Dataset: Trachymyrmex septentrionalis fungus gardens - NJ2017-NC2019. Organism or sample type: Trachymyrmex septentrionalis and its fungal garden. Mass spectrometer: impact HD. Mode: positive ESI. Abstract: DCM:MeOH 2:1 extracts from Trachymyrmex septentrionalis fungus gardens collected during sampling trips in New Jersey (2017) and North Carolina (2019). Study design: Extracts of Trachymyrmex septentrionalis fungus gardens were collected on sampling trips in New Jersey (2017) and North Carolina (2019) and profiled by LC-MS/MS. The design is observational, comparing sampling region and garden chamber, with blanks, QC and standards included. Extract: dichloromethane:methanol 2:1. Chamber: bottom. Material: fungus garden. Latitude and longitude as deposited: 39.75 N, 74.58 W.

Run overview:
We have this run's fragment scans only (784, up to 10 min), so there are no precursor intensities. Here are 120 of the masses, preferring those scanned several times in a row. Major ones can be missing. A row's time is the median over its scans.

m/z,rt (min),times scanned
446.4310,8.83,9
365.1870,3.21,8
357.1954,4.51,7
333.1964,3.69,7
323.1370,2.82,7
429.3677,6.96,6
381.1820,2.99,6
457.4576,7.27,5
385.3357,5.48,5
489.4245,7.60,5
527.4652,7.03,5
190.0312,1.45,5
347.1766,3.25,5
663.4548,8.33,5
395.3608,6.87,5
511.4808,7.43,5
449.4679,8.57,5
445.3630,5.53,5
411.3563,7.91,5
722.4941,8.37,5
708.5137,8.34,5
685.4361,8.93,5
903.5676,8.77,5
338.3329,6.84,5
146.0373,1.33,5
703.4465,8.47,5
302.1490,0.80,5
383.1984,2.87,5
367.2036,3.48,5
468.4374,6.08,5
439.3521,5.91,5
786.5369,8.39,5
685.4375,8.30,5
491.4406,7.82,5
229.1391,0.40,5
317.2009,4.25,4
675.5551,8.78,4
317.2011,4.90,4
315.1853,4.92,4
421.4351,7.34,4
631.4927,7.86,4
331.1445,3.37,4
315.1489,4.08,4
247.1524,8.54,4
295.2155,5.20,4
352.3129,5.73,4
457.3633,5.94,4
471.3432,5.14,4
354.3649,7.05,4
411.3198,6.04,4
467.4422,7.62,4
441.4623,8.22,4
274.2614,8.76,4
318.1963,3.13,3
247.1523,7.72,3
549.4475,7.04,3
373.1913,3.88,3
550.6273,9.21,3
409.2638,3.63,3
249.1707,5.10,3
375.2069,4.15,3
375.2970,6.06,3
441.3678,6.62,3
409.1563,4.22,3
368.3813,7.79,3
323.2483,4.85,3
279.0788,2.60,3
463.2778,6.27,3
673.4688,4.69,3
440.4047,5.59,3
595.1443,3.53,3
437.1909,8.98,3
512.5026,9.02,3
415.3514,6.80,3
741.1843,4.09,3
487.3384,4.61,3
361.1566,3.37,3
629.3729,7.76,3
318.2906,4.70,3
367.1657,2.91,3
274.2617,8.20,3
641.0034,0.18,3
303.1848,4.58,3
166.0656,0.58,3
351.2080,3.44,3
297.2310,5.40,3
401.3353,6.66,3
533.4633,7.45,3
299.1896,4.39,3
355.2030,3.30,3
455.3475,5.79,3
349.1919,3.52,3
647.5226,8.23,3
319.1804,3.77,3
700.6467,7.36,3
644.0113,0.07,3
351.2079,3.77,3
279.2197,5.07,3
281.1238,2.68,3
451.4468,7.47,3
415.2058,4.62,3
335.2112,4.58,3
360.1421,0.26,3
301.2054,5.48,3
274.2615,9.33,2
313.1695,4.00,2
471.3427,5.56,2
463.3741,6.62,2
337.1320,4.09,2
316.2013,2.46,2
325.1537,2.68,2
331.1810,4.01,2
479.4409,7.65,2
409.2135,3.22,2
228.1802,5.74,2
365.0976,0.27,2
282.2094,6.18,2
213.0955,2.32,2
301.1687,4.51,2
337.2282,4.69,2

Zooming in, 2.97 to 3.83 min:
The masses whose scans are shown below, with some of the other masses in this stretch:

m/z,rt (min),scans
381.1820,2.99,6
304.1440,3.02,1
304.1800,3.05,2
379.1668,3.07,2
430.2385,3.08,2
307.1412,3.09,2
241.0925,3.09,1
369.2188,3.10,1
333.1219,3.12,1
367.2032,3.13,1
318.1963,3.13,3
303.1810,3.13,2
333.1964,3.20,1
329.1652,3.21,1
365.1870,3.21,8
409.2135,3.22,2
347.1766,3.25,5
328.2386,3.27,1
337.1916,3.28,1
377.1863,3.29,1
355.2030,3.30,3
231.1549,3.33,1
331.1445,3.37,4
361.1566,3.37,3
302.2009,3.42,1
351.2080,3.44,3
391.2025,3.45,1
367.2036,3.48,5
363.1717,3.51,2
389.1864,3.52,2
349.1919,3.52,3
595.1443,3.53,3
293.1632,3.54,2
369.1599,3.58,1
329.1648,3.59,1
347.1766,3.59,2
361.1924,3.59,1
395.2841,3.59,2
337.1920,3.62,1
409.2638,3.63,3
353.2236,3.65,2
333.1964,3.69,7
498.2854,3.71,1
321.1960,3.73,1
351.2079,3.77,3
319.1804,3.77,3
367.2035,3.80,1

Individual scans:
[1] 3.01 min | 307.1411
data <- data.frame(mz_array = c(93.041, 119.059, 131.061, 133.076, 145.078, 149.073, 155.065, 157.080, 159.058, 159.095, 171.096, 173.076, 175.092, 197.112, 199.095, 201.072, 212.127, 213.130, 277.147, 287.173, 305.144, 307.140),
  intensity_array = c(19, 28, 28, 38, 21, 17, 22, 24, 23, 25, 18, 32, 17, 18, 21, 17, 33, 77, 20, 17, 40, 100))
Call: By mass alone: 131.061 C8H7N2+. No formula scored well. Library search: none.

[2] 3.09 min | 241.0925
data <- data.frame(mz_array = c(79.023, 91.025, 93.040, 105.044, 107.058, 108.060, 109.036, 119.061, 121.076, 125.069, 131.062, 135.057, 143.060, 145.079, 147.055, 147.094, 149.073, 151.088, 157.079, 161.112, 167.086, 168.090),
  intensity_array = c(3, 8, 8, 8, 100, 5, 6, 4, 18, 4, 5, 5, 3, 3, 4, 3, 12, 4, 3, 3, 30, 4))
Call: By mass alone: 167.086 C13H11+, 121.076 C7H9N2+. No formula scored well. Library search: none.

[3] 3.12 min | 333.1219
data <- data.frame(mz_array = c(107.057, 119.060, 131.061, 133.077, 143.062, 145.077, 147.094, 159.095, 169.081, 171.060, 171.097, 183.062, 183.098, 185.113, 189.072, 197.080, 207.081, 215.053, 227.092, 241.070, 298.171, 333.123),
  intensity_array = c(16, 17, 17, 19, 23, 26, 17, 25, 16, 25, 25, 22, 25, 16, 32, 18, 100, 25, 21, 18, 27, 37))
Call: By mass alone: 119.060 C7H7N2+. No formula scored well. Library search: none.

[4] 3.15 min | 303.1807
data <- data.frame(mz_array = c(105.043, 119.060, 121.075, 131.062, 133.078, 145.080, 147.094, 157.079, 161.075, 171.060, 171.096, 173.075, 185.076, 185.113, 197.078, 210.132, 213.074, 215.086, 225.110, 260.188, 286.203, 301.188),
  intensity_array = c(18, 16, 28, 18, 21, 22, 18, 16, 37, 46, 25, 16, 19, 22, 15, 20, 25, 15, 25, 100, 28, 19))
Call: By mass alone: 119.060 C7H7N2+. No formula scored well. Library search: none.

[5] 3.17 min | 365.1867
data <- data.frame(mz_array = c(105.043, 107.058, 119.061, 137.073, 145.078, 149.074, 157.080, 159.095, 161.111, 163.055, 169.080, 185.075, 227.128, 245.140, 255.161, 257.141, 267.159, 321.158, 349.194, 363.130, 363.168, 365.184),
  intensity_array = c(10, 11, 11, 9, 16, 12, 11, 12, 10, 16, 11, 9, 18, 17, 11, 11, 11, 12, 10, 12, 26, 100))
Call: Likely formula C22H24N2O3 ([M+H]+, ion C22H25N2O3+).

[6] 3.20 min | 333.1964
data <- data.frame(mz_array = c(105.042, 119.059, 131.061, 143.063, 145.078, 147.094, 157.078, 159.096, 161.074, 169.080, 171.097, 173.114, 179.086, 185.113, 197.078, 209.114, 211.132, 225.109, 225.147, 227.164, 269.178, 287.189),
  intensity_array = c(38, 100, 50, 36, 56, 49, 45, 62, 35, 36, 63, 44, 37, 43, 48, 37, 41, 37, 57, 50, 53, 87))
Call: By mass alone: 131.061 C8H7N2+. No formula scored well. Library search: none.

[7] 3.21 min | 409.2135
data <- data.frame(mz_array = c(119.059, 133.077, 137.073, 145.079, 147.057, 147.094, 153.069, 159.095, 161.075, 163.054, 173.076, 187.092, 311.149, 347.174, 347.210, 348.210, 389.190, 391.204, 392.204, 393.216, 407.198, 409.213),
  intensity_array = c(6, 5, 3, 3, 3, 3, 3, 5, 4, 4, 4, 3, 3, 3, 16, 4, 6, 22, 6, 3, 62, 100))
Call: Ion formula probably C24H29N2O4+. A better scan would help confirm this.

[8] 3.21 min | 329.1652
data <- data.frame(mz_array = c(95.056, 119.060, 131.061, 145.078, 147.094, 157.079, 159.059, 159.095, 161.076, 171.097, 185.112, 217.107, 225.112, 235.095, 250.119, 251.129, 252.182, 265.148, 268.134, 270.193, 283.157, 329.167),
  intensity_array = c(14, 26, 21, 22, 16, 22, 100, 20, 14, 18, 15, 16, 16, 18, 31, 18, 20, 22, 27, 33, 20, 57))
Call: Losses from the precursor: CH2O2 + H2O to 265.148. By mass alone: 119.060 C7H7N2+. No formula scored well. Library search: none.

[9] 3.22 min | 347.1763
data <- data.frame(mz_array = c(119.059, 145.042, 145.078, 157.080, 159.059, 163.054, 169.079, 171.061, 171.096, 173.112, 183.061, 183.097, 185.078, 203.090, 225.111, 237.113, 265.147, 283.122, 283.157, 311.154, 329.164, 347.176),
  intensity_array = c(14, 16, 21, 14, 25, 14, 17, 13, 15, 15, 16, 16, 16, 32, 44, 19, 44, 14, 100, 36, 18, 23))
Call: Ion formula probably C22H23N2O2+. Another ion of the same compound would help confirm this. Some main peaks are unassigned, so the spectrum may be mixed.

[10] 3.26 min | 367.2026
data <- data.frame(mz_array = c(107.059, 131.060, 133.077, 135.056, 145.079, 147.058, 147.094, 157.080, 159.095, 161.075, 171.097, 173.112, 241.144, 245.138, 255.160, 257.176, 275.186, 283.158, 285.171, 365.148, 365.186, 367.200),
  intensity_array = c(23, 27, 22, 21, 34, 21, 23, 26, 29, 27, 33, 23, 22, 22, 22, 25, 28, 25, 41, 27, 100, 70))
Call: The ion is C22H27N2O3+. A better scan would help confirm this.

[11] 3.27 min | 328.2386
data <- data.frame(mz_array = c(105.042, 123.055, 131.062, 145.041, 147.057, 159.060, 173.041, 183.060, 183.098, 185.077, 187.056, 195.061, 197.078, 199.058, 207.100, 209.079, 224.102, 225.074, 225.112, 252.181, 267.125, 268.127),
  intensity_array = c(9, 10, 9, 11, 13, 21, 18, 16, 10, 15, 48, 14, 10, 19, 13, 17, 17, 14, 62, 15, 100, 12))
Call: By mass alone: 123.055 C6H7N2O+. No formula scored well. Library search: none.

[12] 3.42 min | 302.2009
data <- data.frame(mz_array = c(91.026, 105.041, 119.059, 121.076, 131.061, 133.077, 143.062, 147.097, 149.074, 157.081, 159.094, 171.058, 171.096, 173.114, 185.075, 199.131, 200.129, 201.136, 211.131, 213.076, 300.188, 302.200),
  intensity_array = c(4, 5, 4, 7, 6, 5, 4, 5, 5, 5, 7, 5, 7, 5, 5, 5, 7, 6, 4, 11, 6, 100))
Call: No formula scored well. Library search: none.

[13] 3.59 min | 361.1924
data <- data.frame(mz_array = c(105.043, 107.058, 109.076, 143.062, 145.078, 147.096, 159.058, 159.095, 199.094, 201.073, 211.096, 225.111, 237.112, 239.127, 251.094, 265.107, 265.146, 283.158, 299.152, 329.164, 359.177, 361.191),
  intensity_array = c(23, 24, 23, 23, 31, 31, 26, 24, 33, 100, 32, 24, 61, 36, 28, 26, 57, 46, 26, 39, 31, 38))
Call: Losses from the precursor: CH4O to 329.164. By mass alone: 109.076 C6H9N2+. No formula scored well. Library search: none.

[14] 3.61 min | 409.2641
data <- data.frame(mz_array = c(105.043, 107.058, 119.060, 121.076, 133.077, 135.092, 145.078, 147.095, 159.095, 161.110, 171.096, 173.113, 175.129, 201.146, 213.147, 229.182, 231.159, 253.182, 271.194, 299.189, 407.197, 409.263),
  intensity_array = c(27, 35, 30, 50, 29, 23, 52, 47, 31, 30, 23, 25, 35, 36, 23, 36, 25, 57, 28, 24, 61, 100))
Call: By mass alone: 121.076 C7H9N2+. No formula scored well. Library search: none.

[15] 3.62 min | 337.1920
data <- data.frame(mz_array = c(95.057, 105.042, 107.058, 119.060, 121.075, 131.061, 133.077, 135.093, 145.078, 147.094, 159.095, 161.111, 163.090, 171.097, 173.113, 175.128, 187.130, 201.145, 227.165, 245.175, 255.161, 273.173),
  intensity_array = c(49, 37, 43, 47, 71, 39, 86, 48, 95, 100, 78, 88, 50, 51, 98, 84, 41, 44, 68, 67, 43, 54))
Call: Ion formula probably C21H25N2O2+. Some main peaks are unassigned, so the spectrum may be mixed.

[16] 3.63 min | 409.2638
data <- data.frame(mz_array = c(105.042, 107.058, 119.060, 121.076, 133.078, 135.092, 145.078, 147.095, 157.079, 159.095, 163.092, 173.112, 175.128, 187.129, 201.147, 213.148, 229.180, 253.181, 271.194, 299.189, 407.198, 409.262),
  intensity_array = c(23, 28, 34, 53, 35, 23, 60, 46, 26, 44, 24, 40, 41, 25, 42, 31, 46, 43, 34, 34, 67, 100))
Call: By mass alone: 121.076 C7H9N2+. No formula scored well. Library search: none.

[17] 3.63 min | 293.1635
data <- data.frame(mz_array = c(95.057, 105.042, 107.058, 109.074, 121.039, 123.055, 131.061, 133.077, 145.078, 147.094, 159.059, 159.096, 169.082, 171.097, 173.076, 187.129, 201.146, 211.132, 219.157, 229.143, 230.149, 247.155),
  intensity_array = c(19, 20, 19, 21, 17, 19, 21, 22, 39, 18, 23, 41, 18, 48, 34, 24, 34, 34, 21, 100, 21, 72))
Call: By mass alone: 123.055 C6H7N2O+. No formula scored well. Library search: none.

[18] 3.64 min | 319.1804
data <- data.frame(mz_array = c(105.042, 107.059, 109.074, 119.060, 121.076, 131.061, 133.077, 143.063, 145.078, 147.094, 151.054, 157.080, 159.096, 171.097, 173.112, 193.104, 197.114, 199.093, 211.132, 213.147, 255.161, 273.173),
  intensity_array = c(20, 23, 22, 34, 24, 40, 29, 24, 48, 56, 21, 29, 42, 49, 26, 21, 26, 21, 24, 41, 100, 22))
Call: By mass alone: 131.061 C8H7N2+, 121.076 C7H9N2+. No formula scored well. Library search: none.

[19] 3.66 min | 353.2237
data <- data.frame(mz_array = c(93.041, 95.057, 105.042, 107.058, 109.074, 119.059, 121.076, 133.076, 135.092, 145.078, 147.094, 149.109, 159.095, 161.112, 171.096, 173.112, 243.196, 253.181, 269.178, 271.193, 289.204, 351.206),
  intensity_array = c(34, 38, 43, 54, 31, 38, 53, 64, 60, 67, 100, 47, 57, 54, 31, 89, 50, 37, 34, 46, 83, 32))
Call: By mass alone: 121.076 C7H9N2+. No formula scored well. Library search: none.

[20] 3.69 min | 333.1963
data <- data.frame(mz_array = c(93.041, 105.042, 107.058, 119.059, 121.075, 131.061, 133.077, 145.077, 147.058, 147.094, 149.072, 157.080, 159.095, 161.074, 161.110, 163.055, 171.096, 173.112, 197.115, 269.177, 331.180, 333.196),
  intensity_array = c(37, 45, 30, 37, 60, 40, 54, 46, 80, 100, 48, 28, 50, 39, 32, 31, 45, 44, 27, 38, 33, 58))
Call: No formula scored well. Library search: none.

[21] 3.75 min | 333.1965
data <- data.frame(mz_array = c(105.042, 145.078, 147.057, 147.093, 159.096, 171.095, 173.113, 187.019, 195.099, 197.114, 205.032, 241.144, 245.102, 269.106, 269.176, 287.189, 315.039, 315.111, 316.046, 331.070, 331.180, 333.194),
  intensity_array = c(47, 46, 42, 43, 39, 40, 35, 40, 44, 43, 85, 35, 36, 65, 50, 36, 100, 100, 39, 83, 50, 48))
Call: Losses from the precursor: CH2O2 to 287.189. No formula scored well. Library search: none.

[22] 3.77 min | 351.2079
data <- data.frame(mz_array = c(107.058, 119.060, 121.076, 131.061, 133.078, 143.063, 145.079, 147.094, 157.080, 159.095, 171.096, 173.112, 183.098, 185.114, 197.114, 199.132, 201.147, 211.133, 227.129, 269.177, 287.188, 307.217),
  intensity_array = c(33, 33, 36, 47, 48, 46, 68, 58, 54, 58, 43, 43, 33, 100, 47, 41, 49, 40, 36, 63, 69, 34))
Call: Losses from the precursor: CO2 to 307.217. By mass alone: 131.061 C8H7N2+, 121.076 C7H9N2+. No formula scored well. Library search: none.

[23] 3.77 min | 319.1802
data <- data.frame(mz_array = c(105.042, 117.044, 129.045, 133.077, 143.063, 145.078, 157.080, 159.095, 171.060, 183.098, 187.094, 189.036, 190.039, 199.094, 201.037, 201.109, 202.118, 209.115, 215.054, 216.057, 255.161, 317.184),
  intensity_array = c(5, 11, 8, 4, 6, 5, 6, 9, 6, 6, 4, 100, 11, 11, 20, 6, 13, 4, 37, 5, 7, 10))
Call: By mass alone: 129.045 C8H5N2+, 117.044 C7H5N2+. No formula scored well. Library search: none.

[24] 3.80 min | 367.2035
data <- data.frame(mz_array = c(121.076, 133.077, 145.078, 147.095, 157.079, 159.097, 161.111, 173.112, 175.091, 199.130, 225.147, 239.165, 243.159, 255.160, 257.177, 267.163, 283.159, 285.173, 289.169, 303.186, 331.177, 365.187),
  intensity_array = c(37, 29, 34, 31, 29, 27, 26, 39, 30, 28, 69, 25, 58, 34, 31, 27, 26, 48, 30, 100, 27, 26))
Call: Likely formula C22H26N2O3 ([M+H]+, ion C22H27N2O3+).

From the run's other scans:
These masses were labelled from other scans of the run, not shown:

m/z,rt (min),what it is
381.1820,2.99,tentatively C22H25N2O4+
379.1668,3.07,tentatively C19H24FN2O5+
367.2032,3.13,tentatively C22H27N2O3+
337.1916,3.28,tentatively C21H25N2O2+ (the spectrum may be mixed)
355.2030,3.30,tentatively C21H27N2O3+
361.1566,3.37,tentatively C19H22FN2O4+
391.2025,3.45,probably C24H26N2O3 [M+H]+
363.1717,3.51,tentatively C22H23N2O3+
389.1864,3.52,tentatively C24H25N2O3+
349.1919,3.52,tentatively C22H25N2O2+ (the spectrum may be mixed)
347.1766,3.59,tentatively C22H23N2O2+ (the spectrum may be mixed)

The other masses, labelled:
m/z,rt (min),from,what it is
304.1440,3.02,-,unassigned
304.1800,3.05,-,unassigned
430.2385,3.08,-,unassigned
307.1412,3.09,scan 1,unassigned
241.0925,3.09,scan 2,unassigned
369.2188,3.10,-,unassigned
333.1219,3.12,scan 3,unassigned
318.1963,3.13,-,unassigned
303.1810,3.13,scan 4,unassigned
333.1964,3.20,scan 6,unassigned
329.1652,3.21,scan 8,unassigned
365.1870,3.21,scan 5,probably C22H24N2O3 [M+H]+
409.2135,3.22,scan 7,tentatively C24H29N2O4+
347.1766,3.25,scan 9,tentatively C22H23N2O2+ (the spectrum may be mixed)
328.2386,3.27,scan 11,unassigned
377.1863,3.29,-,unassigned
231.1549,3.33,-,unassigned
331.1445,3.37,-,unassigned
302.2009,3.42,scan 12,unassigned
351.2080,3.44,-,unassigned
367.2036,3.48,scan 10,probably C22H27N2O3+
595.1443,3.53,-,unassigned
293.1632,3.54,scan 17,unassigned
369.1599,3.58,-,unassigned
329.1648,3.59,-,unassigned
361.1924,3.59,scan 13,unassigned
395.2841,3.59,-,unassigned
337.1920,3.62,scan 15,tentatively C21H25N2O2+ (the spectrum may be mixed)
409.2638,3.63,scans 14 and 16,unassigned
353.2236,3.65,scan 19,unassigned
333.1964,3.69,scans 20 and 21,unassigned
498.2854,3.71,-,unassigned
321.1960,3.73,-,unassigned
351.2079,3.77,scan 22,unassigned
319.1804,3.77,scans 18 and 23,unassigned
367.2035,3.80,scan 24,probably C22H26N2O3 [M+H]+